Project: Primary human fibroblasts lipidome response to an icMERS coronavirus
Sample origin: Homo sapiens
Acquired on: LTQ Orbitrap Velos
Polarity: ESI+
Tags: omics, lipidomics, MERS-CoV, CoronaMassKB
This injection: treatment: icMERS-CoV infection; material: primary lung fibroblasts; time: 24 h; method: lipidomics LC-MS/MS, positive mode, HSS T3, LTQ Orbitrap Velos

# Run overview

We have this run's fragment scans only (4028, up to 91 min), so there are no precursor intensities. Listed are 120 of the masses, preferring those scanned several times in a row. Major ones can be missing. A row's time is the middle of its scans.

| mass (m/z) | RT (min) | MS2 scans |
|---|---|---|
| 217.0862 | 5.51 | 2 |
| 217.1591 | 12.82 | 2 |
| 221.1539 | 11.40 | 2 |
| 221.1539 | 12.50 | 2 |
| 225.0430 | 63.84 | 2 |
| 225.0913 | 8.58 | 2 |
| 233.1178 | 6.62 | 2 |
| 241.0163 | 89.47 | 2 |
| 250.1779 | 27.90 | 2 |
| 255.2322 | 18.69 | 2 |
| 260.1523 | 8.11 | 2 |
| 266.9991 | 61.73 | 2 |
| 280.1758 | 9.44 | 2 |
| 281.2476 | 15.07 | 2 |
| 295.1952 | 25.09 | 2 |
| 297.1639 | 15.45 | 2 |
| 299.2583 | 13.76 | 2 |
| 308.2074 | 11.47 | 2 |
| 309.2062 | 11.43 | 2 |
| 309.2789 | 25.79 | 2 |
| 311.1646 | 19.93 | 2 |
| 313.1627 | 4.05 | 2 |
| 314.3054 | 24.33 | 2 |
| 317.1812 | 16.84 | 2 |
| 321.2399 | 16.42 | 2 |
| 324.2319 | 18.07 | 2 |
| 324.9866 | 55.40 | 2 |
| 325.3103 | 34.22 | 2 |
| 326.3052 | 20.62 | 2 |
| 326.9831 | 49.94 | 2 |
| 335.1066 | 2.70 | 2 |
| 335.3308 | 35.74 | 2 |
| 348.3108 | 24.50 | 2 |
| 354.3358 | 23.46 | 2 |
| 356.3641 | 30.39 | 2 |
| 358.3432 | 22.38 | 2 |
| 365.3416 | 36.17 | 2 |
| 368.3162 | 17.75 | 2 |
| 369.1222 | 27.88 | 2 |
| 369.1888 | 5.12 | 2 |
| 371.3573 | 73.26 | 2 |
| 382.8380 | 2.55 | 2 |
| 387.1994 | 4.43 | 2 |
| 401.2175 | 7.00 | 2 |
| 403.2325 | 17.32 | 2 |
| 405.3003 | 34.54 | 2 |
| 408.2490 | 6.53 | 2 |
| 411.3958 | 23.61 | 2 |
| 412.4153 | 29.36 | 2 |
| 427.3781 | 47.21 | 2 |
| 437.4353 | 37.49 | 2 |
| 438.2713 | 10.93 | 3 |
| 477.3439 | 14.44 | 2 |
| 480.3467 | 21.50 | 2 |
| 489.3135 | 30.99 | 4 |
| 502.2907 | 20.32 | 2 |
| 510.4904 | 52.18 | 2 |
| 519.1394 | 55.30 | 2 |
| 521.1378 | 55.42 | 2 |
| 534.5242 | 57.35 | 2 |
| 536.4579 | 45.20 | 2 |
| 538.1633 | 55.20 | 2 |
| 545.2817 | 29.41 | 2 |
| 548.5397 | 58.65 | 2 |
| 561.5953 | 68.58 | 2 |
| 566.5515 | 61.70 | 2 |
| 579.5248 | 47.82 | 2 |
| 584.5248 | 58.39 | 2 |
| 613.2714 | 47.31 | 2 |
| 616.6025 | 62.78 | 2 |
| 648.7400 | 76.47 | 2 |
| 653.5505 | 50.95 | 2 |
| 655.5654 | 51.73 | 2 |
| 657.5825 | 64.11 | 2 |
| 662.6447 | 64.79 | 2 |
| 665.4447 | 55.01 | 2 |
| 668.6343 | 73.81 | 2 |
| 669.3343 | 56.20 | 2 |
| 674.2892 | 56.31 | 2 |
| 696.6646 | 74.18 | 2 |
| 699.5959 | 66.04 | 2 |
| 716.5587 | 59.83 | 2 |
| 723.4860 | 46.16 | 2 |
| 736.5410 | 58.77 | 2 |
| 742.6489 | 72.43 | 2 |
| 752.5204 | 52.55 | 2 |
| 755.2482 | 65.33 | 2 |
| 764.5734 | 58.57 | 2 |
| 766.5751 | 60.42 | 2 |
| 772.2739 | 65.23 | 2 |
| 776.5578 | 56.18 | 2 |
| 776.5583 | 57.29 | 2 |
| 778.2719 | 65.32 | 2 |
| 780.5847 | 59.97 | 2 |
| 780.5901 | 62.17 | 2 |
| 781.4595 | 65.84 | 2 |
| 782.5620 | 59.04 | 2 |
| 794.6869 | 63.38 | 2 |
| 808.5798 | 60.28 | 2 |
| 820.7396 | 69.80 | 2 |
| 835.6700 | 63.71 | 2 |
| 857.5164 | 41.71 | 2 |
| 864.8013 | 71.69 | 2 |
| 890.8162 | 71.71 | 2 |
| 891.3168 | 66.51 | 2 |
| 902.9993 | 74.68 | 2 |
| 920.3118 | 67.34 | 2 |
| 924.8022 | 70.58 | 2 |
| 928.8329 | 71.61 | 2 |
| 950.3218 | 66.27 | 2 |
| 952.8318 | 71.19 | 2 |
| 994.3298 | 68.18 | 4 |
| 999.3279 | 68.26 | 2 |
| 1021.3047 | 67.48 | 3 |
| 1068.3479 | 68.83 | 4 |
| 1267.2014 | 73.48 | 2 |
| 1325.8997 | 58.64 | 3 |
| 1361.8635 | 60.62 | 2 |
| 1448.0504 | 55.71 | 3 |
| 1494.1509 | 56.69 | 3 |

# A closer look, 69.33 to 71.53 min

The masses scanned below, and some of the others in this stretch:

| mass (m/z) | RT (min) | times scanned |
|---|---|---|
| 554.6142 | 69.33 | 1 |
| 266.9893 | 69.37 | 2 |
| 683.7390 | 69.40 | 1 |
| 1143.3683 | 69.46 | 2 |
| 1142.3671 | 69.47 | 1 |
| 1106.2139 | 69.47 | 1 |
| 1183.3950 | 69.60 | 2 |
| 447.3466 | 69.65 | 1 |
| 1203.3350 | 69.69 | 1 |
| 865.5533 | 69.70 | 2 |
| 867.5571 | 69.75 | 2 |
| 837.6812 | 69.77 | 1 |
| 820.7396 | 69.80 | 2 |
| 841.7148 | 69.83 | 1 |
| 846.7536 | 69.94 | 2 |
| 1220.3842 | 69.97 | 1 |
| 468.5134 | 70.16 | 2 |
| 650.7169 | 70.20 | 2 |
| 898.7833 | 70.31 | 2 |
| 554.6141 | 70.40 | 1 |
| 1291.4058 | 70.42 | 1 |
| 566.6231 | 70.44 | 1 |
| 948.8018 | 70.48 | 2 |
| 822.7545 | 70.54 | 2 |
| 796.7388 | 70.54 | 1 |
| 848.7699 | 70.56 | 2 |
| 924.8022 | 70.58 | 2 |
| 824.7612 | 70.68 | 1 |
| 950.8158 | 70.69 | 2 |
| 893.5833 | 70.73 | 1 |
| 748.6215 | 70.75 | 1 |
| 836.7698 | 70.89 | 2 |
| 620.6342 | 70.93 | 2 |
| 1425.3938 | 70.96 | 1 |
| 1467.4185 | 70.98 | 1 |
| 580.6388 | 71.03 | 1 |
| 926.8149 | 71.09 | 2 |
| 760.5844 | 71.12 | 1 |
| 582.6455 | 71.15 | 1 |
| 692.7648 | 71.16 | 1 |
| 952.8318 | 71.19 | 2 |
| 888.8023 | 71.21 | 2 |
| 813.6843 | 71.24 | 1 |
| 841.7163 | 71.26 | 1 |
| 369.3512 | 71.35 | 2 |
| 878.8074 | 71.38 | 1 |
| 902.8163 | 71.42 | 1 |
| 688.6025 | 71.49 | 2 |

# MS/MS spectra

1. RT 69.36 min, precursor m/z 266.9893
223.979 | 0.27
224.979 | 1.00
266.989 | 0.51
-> Likely inorganic or metal-containing ion.

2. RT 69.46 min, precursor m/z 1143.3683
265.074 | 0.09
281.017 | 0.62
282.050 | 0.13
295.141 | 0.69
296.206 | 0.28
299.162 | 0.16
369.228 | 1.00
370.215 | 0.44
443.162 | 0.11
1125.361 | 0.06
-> Likely siloxane background ion. A better scan would help confirm this.

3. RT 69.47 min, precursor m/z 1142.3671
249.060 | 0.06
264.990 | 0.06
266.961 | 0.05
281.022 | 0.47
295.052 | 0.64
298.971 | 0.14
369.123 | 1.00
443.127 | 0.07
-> Likely siloxane background ion. A better scan would help confirm this.

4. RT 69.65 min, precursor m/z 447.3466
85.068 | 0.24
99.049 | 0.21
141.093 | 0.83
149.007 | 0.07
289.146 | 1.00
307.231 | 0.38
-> Tentative composition C28H47O4+. A better scan would help confirm this. Much of the strong signal is not assigned to this ion.

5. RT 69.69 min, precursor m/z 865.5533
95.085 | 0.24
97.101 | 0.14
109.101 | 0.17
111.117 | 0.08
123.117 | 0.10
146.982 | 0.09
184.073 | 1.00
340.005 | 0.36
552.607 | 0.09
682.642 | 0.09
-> Low-mass fragments fit 123.117 C9H15+, 111.117 C8H15+, 109.101 C8H13+, 97.101 C7H13+, 95.085 C7H11+. No confident formula. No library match.

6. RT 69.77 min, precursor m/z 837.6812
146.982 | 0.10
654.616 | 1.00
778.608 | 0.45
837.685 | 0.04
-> Probably SM 42:1;O2, C47H95N2O6P, as [M+Na]+.
Fragment ions: m/z 146.982 C2H5NaO4P+ | m/z 778.608 C44H86NNaO6P+ loss of C3H9N | m/z 837.685 C47H95N2NaO6P+ precursor

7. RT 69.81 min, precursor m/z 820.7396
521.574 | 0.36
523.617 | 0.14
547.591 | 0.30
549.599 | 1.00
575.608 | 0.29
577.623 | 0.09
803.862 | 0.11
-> Composition C51H98NO6+; not identified further. A better scan would help confirm this.

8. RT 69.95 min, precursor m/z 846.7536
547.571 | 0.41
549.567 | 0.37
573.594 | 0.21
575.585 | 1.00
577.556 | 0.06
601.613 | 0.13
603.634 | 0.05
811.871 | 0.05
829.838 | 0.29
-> Composition C53H100NO6+; not identified further. A better scan would help confirm this.

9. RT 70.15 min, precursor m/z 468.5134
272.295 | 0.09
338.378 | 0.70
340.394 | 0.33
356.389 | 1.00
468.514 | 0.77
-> Ion C31H66NO+, likely [M]+ of C31H66NO; structure open.
Fragment ions: m/z 272.295 C17H38NO+ | m/z 338.378 C23H48N+ | m/z 340.394 C23H50N+ | m/z 356.389 C23H50NO+ | m/z 468.514 C31H66NO+ precursor

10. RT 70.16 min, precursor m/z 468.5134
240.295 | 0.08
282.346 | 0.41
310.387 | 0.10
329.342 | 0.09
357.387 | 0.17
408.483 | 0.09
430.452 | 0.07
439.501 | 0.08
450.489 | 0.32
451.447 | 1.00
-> Composition C31H66NO+; not identified further. A better scan would help confirm this. Much of the strong signal is not assigned to this ion.

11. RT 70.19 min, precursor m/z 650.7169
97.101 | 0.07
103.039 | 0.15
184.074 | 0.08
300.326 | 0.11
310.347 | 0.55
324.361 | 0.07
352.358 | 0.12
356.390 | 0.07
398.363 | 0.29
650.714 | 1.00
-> Likely inorganic or metal-containing ion. A better scan would help confirm this.

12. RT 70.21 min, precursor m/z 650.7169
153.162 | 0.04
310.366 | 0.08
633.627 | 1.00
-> Likely inorganic or metal-containing ion. A better scan would help confirm this.

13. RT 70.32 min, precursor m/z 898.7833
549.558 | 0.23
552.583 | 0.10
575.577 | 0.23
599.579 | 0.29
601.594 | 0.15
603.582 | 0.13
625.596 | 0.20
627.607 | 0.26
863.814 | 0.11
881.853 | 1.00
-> Tentative composition C57H104NO6+.

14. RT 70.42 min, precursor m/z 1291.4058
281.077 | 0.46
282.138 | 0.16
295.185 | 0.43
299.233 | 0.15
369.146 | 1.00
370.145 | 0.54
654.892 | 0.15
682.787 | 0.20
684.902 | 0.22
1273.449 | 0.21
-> Likely siloxane background ion. A better scan would help confirm this.

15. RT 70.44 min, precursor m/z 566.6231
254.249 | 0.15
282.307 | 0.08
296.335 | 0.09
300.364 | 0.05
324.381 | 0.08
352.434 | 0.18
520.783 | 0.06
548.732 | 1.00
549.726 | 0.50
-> Likely inorganic or metal-containing ion.

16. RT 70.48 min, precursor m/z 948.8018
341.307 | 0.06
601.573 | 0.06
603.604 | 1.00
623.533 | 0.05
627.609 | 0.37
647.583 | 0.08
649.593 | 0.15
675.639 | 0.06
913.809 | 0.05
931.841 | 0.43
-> Tentative composition C61H106NO6+.

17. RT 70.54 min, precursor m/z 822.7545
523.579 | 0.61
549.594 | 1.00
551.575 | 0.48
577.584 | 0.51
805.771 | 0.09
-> Tentative composition C51H100NO6+. A better scan would help confirm this.

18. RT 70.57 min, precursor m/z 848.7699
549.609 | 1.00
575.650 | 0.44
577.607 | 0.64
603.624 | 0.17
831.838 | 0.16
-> Composition C53H102NO6+; not identified further. A better scan would help confirm this.

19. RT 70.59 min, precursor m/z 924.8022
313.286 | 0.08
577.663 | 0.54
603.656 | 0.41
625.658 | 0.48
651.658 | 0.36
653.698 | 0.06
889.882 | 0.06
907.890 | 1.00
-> Tentative composition C59H106NO6+.

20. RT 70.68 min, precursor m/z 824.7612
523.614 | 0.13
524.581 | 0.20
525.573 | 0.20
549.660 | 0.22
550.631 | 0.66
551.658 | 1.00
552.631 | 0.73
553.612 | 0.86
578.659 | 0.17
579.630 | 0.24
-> Tentative composition C51H100NO6+. What was isolated is the M+2 isotope of that ion.

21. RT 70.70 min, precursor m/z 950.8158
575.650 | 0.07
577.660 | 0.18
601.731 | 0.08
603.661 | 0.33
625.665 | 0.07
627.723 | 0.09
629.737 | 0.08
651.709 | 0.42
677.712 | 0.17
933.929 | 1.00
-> Tentative composition C61H108NO6+.

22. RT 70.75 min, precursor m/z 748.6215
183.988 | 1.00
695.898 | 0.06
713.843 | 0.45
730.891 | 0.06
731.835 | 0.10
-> Tentative composition C42H87NO7P+.

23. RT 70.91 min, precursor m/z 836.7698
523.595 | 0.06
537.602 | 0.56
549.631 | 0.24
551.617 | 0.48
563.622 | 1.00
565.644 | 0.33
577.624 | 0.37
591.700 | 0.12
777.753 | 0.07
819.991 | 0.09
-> Composition C52H102NO6+; not identified further. A better scan would help confirm this.

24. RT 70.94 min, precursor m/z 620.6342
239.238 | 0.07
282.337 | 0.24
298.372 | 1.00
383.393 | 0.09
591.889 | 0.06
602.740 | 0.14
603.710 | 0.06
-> Composition C41H82NO2+; not identified further. A better scan would help confirm this.

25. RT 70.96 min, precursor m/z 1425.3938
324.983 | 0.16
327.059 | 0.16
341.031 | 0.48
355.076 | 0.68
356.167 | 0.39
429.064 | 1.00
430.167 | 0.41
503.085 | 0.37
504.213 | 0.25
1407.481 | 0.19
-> Likely siloxane background ion. A better scan would help confirm this.

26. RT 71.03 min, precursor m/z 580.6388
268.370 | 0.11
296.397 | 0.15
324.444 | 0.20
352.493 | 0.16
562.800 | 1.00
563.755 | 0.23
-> Likely inorganic or metal-containing ion. A better scan would help confirm this.

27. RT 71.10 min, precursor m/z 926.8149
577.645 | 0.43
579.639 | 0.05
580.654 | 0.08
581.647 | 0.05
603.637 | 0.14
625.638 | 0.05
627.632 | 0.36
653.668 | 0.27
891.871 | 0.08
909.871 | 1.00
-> Tentative composition C59H108NO6+.

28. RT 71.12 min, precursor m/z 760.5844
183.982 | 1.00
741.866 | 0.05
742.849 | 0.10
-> Composition C42H83NO8P+; not identified further. A better scan would help confirm this. Much of the strong signal is not assigned to this ion.

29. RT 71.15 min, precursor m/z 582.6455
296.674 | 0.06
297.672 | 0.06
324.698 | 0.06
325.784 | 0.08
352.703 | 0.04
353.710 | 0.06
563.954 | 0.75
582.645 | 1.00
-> Likely inorganic or metal-containing ion.

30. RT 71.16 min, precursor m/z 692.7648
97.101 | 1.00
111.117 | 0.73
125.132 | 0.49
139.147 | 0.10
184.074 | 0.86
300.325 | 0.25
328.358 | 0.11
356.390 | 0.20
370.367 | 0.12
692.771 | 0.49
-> Low-mass fragments fit 125.132 C9H17+, 111.117 C8H15+, 97.101 C7H13+. No confident formula. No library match.

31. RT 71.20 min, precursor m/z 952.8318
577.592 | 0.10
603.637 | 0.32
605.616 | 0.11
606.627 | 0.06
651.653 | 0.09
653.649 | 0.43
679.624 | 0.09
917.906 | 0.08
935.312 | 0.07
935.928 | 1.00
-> Tentative composition C61H110NO6+. A better scan would help confirm this. Much of the strong signal is not assigned to this ion.

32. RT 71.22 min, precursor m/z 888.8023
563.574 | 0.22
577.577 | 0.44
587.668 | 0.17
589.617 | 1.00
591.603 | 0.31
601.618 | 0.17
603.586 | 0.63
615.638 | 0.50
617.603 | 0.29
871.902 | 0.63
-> Composition C56H106NO6+; not identified further.

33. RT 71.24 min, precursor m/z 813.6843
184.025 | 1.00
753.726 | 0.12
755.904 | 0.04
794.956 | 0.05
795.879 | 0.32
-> Tentative composition C47H94N2O6P+.

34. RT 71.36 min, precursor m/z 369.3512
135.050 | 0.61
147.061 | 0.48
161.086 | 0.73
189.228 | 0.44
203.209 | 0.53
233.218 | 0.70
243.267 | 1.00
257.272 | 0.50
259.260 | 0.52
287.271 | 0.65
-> Composition C27H45+; not identified further. A better scan would help confirm this. Much of the strong signal is not assigned to this ion.

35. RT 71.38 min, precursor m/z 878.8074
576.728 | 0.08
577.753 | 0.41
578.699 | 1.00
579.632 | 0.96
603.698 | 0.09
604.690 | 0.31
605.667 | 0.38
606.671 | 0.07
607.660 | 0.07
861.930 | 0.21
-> Tentative composition C55H106NO6+. What was isolated is the M+2 isotope of that ion.

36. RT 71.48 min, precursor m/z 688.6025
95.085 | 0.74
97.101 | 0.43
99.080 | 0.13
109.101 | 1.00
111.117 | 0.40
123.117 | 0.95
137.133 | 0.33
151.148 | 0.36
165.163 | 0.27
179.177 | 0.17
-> Tentative composition C47H78NO2+.
Fragment ions: m/z 95.085 C7H11+ | m/z 97.101 C7H13+ | m/z 99.080 C6H11O+ | m/z 109.101 C8H13+ | m/z 111.117 C8H15+ | m/z 123.117 C9H15+ | m/z 137.133 C10H17+ | m/z 151.148 C11H19+ | m/z 165.163 C12H21+

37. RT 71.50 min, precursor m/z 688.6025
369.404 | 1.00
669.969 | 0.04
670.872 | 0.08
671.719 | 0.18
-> Tentative composition C47H78NO2+. Much of the strong signal is not assigned to this ion.

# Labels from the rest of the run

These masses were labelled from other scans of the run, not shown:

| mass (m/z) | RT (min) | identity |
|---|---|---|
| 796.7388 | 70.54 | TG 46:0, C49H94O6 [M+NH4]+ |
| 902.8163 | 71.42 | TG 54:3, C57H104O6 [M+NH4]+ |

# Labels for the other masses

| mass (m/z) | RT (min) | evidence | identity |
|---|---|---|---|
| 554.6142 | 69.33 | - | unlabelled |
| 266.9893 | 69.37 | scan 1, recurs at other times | probably an inorganic or metal-containing ion (perhaps background, or a peak's tail) |
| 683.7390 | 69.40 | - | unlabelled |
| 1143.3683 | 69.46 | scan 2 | probably a siloxane background ion |
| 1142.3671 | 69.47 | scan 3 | probably a siloxane background ion |
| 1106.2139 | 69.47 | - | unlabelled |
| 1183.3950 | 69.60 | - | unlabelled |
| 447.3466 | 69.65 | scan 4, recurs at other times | tentatively C28H47O4+ (the spectrum may be mixed) (perhaps background, or a peak's tail) |
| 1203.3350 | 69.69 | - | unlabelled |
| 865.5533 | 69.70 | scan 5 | unlabelled |
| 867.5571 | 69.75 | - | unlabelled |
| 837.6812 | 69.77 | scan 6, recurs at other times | likely SM 42:1;O2, C47H95N2O6P [M+Na]+ (perhaps background, or a peak's tail) |
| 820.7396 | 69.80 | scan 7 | probably C51H98NO6+ |
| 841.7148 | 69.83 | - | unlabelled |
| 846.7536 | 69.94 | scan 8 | probably C53H100NO6+ |
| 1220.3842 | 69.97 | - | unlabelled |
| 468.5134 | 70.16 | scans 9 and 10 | probably C31H66NO [M]+ |
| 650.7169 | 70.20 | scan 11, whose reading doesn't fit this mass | unlabelled |
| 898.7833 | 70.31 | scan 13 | tentatively C57H104NO6+ |
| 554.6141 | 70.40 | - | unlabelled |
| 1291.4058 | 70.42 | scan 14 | probably a siloxane background ion |
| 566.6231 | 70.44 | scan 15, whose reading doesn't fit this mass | unlabelled |
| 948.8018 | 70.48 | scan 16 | tentatively C61H106NO6+ |
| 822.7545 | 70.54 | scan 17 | tentatively C51H100NO6+ |
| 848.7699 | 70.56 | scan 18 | probably C53H102NO6+ |
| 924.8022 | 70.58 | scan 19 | tentatively C59H106NO6+ |
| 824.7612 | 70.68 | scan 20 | perhaps an isotope peak of C51H100NO6+ |
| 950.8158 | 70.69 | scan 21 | tentatively C61H108NO6+ |
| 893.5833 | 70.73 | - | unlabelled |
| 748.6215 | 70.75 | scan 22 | tentatively C42H87NO7P+ |
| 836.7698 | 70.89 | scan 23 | probably C52H102NO6+ |
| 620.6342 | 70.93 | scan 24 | probably C41H82NO2+ |
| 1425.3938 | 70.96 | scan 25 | probably a siloxane background ion |
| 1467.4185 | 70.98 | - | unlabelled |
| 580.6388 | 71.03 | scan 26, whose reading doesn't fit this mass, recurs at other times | unlabelled (perhaps background, or a peak's tail) |
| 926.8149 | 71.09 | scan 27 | tentatively C59H108NO6+ |
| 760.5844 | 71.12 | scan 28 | probably C42H83NO8P+ (the spectrum may be mixed) |
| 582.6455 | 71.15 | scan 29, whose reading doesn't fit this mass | unlabelled |
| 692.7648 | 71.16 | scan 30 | unlabelled |
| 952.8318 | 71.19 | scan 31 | tentatively C61H110NO6+ (the spectrum may be mixed) |
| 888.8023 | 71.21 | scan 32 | probably C56H106NO6+ |
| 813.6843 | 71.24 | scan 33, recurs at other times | tentatively C47H94N2O6P+ (perhaps background, or a peak's tail) |
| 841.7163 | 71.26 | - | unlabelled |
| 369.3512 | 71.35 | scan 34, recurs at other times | probably C27H45+ (the spectrum may be mixed) (perhaps background, or a peak's tail) |
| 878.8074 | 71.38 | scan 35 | perhaps an isotope peak of C55H106NO6+ |
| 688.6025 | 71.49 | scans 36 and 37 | tentatively C47H78NO2+ |